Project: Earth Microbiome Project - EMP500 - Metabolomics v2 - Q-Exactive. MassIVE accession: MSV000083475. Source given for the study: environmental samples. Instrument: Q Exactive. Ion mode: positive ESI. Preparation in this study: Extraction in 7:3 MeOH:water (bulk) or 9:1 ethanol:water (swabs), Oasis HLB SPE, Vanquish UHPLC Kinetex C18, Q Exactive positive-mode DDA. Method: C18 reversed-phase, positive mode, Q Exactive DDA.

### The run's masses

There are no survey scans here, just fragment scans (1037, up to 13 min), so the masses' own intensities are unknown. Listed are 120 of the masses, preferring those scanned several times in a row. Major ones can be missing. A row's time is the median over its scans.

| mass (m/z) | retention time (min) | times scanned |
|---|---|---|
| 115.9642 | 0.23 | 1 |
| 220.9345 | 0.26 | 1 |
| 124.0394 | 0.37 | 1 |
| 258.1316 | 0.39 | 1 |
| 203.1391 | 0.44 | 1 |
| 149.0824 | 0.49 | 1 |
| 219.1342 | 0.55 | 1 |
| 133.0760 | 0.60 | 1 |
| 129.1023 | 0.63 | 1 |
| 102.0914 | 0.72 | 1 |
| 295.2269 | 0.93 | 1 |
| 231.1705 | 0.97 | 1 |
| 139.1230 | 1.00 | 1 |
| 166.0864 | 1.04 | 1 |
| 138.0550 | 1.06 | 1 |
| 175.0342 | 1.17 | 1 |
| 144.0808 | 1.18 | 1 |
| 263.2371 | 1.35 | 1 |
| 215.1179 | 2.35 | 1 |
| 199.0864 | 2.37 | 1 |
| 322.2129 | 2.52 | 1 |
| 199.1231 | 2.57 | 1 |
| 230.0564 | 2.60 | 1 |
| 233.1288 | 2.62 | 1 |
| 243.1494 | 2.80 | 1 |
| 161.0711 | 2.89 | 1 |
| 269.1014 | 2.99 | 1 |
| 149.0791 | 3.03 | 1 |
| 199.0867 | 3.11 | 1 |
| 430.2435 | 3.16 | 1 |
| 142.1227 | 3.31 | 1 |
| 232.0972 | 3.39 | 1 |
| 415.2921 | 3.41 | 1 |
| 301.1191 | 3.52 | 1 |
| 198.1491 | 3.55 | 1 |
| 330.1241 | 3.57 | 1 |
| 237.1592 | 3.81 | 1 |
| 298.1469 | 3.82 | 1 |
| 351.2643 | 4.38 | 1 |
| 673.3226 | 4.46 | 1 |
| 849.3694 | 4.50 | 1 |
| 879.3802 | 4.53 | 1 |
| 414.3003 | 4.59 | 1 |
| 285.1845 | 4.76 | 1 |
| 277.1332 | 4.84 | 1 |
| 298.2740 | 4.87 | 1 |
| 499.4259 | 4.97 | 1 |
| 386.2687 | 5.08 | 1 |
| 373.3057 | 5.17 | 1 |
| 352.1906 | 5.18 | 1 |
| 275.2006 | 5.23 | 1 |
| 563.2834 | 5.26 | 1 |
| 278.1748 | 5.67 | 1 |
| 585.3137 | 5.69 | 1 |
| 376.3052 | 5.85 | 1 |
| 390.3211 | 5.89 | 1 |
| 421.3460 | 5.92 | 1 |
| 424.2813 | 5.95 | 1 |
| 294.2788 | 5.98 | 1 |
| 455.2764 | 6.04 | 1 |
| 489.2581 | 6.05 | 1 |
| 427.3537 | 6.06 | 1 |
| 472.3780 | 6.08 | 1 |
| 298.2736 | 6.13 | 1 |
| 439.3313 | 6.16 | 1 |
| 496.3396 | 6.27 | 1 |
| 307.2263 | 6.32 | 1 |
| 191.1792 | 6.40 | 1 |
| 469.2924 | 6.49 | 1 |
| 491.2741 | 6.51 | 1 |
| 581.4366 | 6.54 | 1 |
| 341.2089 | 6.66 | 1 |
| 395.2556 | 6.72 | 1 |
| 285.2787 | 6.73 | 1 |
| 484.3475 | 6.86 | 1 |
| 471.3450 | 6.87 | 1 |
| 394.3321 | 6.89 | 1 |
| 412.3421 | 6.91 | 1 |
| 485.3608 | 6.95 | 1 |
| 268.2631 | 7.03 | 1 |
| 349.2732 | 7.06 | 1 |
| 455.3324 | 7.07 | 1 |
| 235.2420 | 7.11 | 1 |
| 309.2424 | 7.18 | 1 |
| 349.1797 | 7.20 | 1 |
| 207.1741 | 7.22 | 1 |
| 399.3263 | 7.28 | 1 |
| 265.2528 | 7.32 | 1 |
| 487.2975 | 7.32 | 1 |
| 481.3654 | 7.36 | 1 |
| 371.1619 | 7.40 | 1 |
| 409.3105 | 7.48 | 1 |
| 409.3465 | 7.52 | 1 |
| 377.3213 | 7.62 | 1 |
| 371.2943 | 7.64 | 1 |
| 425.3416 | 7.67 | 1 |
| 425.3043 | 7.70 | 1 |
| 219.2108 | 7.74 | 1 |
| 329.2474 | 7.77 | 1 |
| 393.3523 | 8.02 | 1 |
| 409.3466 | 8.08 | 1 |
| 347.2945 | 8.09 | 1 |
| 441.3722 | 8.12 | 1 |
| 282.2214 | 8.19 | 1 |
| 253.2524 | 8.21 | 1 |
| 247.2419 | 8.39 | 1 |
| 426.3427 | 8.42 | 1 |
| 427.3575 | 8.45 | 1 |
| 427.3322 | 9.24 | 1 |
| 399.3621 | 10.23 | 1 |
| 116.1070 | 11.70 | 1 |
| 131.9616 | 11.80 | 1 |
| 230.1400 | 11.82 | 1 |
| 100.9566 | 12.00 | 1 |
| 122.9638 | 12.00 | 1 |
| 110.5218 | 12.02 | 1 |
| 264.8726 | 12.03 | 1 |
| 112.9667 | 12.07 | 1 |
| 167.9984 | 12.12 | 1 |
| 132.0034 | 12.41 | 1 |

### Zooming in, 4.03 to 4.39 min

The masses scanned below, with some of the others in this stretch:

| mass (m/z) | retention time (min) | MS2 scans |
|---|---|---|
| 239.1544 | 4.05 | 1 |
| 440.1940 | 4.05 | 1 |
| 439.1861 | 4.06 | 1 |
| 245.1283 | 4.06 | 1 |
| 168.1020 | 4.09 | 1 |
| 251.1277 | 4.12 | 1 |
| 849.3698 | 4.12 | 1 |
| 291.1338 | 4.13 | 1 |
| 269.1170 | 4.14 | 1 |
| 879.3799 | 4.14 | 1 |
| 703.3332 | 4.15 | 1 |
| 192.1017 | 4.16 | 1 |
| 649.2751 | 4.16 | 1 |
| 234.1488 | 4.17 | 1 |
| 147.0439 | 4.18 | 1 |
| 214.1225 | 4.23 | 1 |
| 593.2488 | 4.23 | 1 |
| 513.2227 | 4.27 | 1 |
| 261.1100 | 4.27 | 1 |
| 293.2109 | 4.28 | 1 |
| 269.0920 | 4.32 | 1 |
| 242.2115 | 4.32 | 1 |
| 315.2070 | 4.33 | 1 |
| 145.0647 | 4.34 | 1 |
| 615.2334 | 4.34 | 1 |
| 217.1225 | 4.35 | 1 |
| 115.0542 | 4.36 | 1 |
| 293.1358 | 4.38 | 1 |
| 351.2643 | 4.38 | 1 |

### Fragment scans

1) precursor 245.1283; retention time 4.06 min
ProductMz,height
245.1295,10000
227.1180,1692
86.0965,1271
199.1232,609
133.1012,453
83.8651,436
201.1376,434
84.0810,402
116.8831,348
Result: Ion formula C14H17N2O2+; adduct and structure open.
Peak formulas, by exact mass:
84.0810 C5H10N+
86.0965 C5H12N+
133.1012 C10H13+
199.1232 C13H15N2+
201.1376 C13H17N2+
227.1180 C14H15N2O+
245.1295 C14H17N2O2+ precursor

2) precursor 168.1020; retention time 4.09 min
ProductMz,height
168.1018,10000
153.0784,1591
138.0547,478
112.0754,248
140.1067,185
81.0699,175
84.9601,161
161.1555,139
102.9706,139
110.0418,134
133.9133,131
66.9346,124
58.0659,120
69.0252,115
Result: Ion C9H14NO2+, likely [M+H]+ of C9H13NO2; structure open.
Peak formulas, by exact mass:
58.0659 C3H8N+
81.0699 C6H9+
112.0754 C6H10NO+
138.0547 C7H8NO2+
140.1067 C8H14NO+
153.0784 C8H11NO2+•
168.1018 C9H14NO2+ precursor

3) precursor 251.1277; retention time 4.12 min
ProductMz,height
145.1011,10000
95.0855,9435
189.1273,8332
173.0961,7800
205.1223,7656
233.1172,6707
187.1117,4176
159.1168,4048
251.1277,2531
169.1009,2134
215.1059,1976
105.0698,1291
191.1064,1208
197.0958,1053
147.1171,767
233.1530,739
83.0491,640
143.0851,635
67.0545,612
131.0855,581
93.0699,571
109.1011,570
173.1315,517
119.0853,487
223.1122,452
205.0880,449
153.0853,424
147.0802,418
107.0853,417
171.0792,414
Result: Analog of parthenolide (C=C1C(=O)OC2C1CCC(C)=CCCC1(C)OC21); mass difference +1.9793, +O -CH2. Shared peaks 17, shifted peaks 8. Ion C14H19O4+, neutral C14H18O4. Treat the relationship as a lead only.
Peak formulas, by exact mass:
67.0545 C5H7+
83.0491 C5H7O+
93.0699 C7H9+
95.0855 C7H11+
105.0698 C8H9+
107.0853 C8H11+
109.1011 C8H13+
119.0853 C9H11+
131.0855 C10H11+
143.0851 C11H11+
145.1011 C11H13+
147.0802 C10H11O+
147.1171 C11H15+
159.1168 C12H15+
173.0961 C12H13O+
187.1117 C13H15O+
189.1273 C13H17O+
191.1064 C12H15O2+
197.0958 C14H13O+
205.1223 C13H17O2+
215.1059 C14H15O2+
233.1172 C14H17O3+
251.1277 C14H19O4+ precursor

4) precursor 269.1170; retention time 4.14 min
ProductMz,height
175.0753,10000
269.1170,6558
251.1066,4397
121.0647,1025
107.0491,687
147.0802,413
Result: Ion formula C17H17O3+; adduct and structure open.
Peak formulas, by exact mass:
107.0491 C7H7O+
121.0647 C8H9O+
147.0802 C10H11O+
175.0753 C11H11O2+
251.1066 C17H15O2+
269.1170 C17H17O3+ precursor

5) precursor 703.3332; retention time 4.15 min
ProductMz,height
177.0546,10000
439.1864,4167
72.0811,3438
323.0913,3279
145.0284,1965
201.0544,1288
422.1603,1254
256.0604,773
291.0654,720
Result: Ion C38H47N4O9+, likely [M+H]+ of C38H46N4O9; structure open.
Peak formulas, by exact mass:
72.0811 C4H10N+
145.0284 C9H5O2+
177.0546 C10H9O3+
201.0544 C12H9O3+
256.0604 C14H10NO4+
323.0913 C19H15O5+
422.1603 C24H24NO6+
439.1864 C24H27N2O6+

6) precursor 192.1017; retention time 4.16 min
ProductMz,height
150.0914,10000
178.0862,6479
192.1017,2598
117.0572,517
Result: Ion formula C11H14NO2+; adduct and structure open.
Peak formulas, by exact mass:
150.0914 C9H12NO+
178.0862 C10H12NO2+
192.1017 C11H14NO2+ precursor

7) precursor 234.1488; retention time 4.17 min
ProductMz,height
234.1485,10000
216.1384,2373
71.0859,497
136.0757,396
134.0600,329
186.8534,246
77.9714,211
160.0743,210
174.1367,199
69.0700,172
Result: Ion formula C14H20NO2+; adduct and structure open.
Peak formulas, by exact mass:
69.0700 C5H9+
71.0859 C5H11+
134.0600 C8H8NO+
136.0757 C8H10NO+
216.1384 C14H18NO+
234.1485 C14H20NO2+ precursor

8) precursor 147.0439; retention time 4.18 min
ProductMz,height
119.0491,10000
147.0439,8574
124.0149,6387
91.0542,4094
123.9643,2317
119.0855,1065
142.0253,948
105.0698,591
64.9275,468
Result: Ion formula C9H7O2+; adduct and structure open.
Peak formulas, by exact mass:
91.0542 C7H7+
119.0491 C8H7O+
147.0439 C9H7O2+ precursor

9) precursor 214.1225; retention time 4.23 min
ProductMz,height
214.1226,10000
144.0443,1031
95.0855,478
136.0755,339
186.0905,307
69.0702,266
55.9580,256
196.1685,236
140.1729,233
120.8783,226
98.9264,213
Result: Ion formula C14H16NO+; adduct and structure open.
Candidates for C14H15NO [M+H]+, with the chance of each:
1-(1H-indol-3-yl)-3-methyl-2-methylidenebutan-1-one, C=C(C(=O)c1c[nH]c2ccccc12)C(C)C 0.15
not listed 0.85
Peak formulas, by exact mass:
69.0702 C5H9+
95.0855 C7H11+
136.0755 C8H10NO+
144.0443 C9H6NO+
186.0905 C12H12NO+
214.1226 C14H16NO+ precursor

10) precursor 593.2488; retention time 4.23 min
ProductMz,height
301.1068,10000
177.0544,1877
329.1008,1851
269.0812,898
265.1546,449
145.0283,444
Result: Ion C32H37N2O9+, likely [M+H]+ of C32H36N2O9; structure open.
Candidates for C32H36N2O9 [M+H]+, with the chance of each:
COc1cc(C=CC(=O)NCCCCNC(=O)C(=Cc2ccc(O)c(OC)c2)c2cc(OC)c(O)c(OC)c2)ccc1O (in silico) 0.20
not listed 0.80
Peak formulas, by exact mass:
145.0283 C9H5O2+
177.0544 C10H9O3+
265.1546 C14H21N2O3+
269.0812 C16H13O4+
301.1068 C17H17O5+
329.1008 C18H17O6+

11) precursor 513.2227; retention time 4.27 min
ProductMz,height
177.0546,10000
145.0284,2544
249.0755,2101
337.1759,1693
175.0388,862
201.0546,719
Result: Ion formula probably C27H33N2O8+.
Peak formulas, by exact mass:
145.0284 C9H5O2+
175.0388 C10H7O3+
177.0546 C10H9O3+
201.0546 C12H9O3+
249.0755 C13H13O5+
337.1759 C17H25N2O5+

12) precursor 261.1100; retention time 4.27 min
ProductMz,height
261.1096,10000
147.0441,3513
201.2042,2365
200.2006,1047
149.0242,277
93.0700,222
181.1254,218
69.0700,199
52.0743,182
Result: Ion formula probably C13H18NaO4+. This ion alone may not settle the call.
Peak formulas, by exact mass:
69.0700 C5H9+
93.0700 C7H9+
147.0441 C9H7O2+
149.0242 C8H5O3+
261.1096 C13H18NaO4+ precursor

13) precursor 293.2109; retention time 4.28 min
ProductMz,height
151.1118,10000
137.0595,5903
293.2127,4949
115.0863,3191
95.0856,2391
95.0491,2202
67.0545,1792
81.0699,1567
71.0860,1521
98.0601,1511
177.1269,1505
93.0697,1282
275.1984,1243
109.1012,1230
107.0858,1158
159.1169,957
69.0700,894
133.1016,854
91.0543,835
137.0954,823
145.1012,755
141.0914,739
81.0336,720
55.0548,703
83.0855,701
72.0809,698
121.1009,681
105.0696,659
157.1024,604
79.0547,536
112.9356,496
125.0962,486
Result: Ion formula C18H29O3+; adduct and structure open.
Peak formulas, by exact mass:
55.0548 C4H7+
67.0545 C5H7+
69.0700 C5H9+
71.0860 C5H11+
79.0547 C6H7+
81.0336 C5H5O+
81.0699 C6H9+
83.0855 C6H11+
91.0543 C7H7+
93.0697 C7H9+
95.0491 C6H7O+
95.0856 C7H11+
105.0696 C8H9+
107.0858 C8H11+
109.1012 C8H13+
121.1009 C9H13+
125.0962 C8H13O+
133.1016 C10H13+
137.0595 C8H9O2+
137.0954 C9H13O+
141.0914 C8H13O2+
145.1012 C11H13+
151.1118 C10H15O+
159.1169 C12H15+
177.1269 C12H17O+
293.2127 C18H29O3+ precursor

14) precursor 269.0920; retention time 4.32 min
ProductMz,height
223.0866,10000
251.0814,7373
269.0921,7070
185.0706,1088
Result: [M+H]+ of C15H12N2O3; best candidate, uncertain: 4-oxo-4-(9H-pyrido[3,4-b]indol-1-yl)butanoic acid, O=C(O)CCC(=O)c1nccc2c1[nH]c1ccccc12.
Candidates for C15H12N2O3 [M+H]+, with the chance of each:
4-oxo-4-(9H-pyrido[3,4-b]indol-1-yl)butanoic acid, O=C(O)CCC(=O)c1nccc2c1[nH]c1ccccc12 0.54
not listed 0.46
Peak formulas, by exact mass:
185.0706 C11H9N2O+
223.0866 C14H11N2O+
251.0814 C15H11N2O2+
269.0921 C15H13N2O3+ precursor

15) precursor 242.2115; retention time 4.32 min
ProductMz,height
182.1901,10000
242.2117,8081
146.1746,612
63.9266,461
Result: Ion C14H28NO2+, likely [M+H]+ of C14H27NO2; structure open.
Peak formulas, by exact mass:
182.1901 C12H24N+
242.2117 C14H28NO2+ precursor

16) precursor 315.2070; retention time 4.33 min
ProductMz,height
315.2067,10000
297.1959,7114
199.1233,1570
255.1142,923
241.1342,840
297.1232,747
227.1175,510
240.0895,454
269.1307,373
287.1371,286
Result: Ion formula probably C19H27N2O2+.
Peak formulas, by exact mass:
199.1233 C13H15N2+
227.1175 C14H15N2O+
241.1342 C15H17N2O+
297.1959 C19H25N2O+
315.2067 C19H27N2O2+ precursor

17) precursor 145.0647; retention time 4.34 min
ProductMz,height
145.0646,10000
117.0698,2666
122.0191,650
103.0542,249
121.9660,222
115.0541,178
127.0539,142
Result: Ion formula C10H9O+; adduct and structure open.
Peak formulas, by exact mass:
103.0542 C8H7+
115.0541 C9H7+
117.0698 C9H9+
127.0539 C10H7+
145.0646 C10H9O+ precursor

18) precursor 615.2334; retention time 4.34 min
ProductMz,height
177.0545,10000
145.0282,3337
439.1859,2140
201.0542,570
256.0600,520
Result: Ion C34H35N2O9+, likely [M+H]+ of C34H34N2O9; structure open.
Peak formulas, by exact mass:
145.0282 C9H5O2+
177.0545 C10H9O3+
201.0542 C12H9O3+
256.0600 C14H10NO4+
439.1859 C24H27N2O6+

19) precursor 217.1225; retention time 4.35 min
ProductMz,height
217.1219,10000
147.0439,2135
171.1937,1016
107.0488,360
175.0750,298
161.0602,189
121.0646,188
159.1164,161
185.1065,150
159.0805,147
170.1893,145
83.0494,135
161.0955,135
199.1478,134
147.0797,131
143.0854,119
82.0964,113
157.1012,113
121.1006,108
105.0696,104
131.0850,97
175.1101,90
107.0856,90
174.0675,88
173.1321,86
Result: Ion formula C14H17O2+; adduct and structure open.
Peak formulas, by exact mass:
83.0494 C5H7O+
105.0696 C8H9+
107.0488 C7H7O+
107.0856 C8H11+
121.0646 C8H9O+
121.1006 C9H13+
131.0850 C10H11+
143.0854 C11H11+
147.0439 C9H7O2+
147.0797 C10H11O+
157.1012 C12H13+
159.0805 C11H11O+
159.1164 C12H15+
161.0602 C10H9O2+
161.0955 C11H13O+
173.1321 C13H17+
175.0750 C11H11O2+
217.1219 C14H17O2+ precursor

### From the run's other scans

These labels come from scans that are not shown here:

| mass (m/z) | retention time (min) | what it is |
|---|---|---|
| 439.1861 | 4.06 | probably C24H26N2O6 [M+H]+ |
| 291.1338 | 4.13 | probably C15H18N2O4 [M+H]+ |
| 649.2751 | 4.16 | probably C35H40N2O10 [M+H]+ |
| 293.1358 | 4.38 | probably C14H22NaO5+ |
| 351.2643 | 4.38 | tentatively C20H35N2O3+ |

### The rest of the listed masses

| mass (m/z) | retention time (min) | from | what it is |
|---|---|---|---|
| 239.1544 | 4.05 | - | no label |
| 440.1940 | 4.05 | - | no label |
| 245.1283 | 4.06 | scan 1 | C14H17N2O2+ |
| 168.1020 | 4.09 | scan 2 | probably C9H13NO2 [M+H]+ |
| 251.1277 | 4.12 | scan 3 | C14H19O4+ |
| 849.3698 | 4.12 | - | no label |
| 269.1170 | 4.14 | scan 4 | C17H17O3+ |
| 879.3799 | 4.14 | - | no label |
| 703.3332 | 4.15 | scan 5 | probably C38H46N4O9 [M+H]+ |
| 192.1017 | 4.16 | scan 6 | C11H14NO2+ |
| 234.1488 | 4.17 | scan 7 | C14H20NO2+ |
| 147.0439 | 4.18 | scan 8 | C9H7O2+ |
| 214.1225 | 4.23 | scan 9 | C14H16NO+ |
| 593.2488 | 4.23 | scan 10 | probably C32H36N2O9 [M+H]+ |
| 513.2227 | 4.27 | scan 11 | tentatively C27H33N2O8+ |
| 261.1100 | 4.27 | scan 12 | tentatively C13H18NaO4+ |
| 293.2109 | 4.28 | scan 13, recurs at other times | C18H29O3+ (perhaps background, or a peak's tail) |
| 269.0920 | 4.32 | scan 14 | tentatively 4-oxo-4-(9H-pyrido[3,4-b]indol-1-yl)butanoic acid, C15H12N2O3 [M+H]+ |
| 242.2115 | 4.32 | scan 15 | probably C14H27NO2 [M+H]+ |
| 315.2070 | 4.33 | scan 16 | tentatively C19H27N2O2+ |
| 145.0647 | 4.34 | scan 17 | C10H9O+ |
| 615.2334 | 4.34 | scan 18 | probably C34H34N2O9 [M+H]+ |
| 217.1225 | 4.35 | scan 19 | C14H17O2+ |
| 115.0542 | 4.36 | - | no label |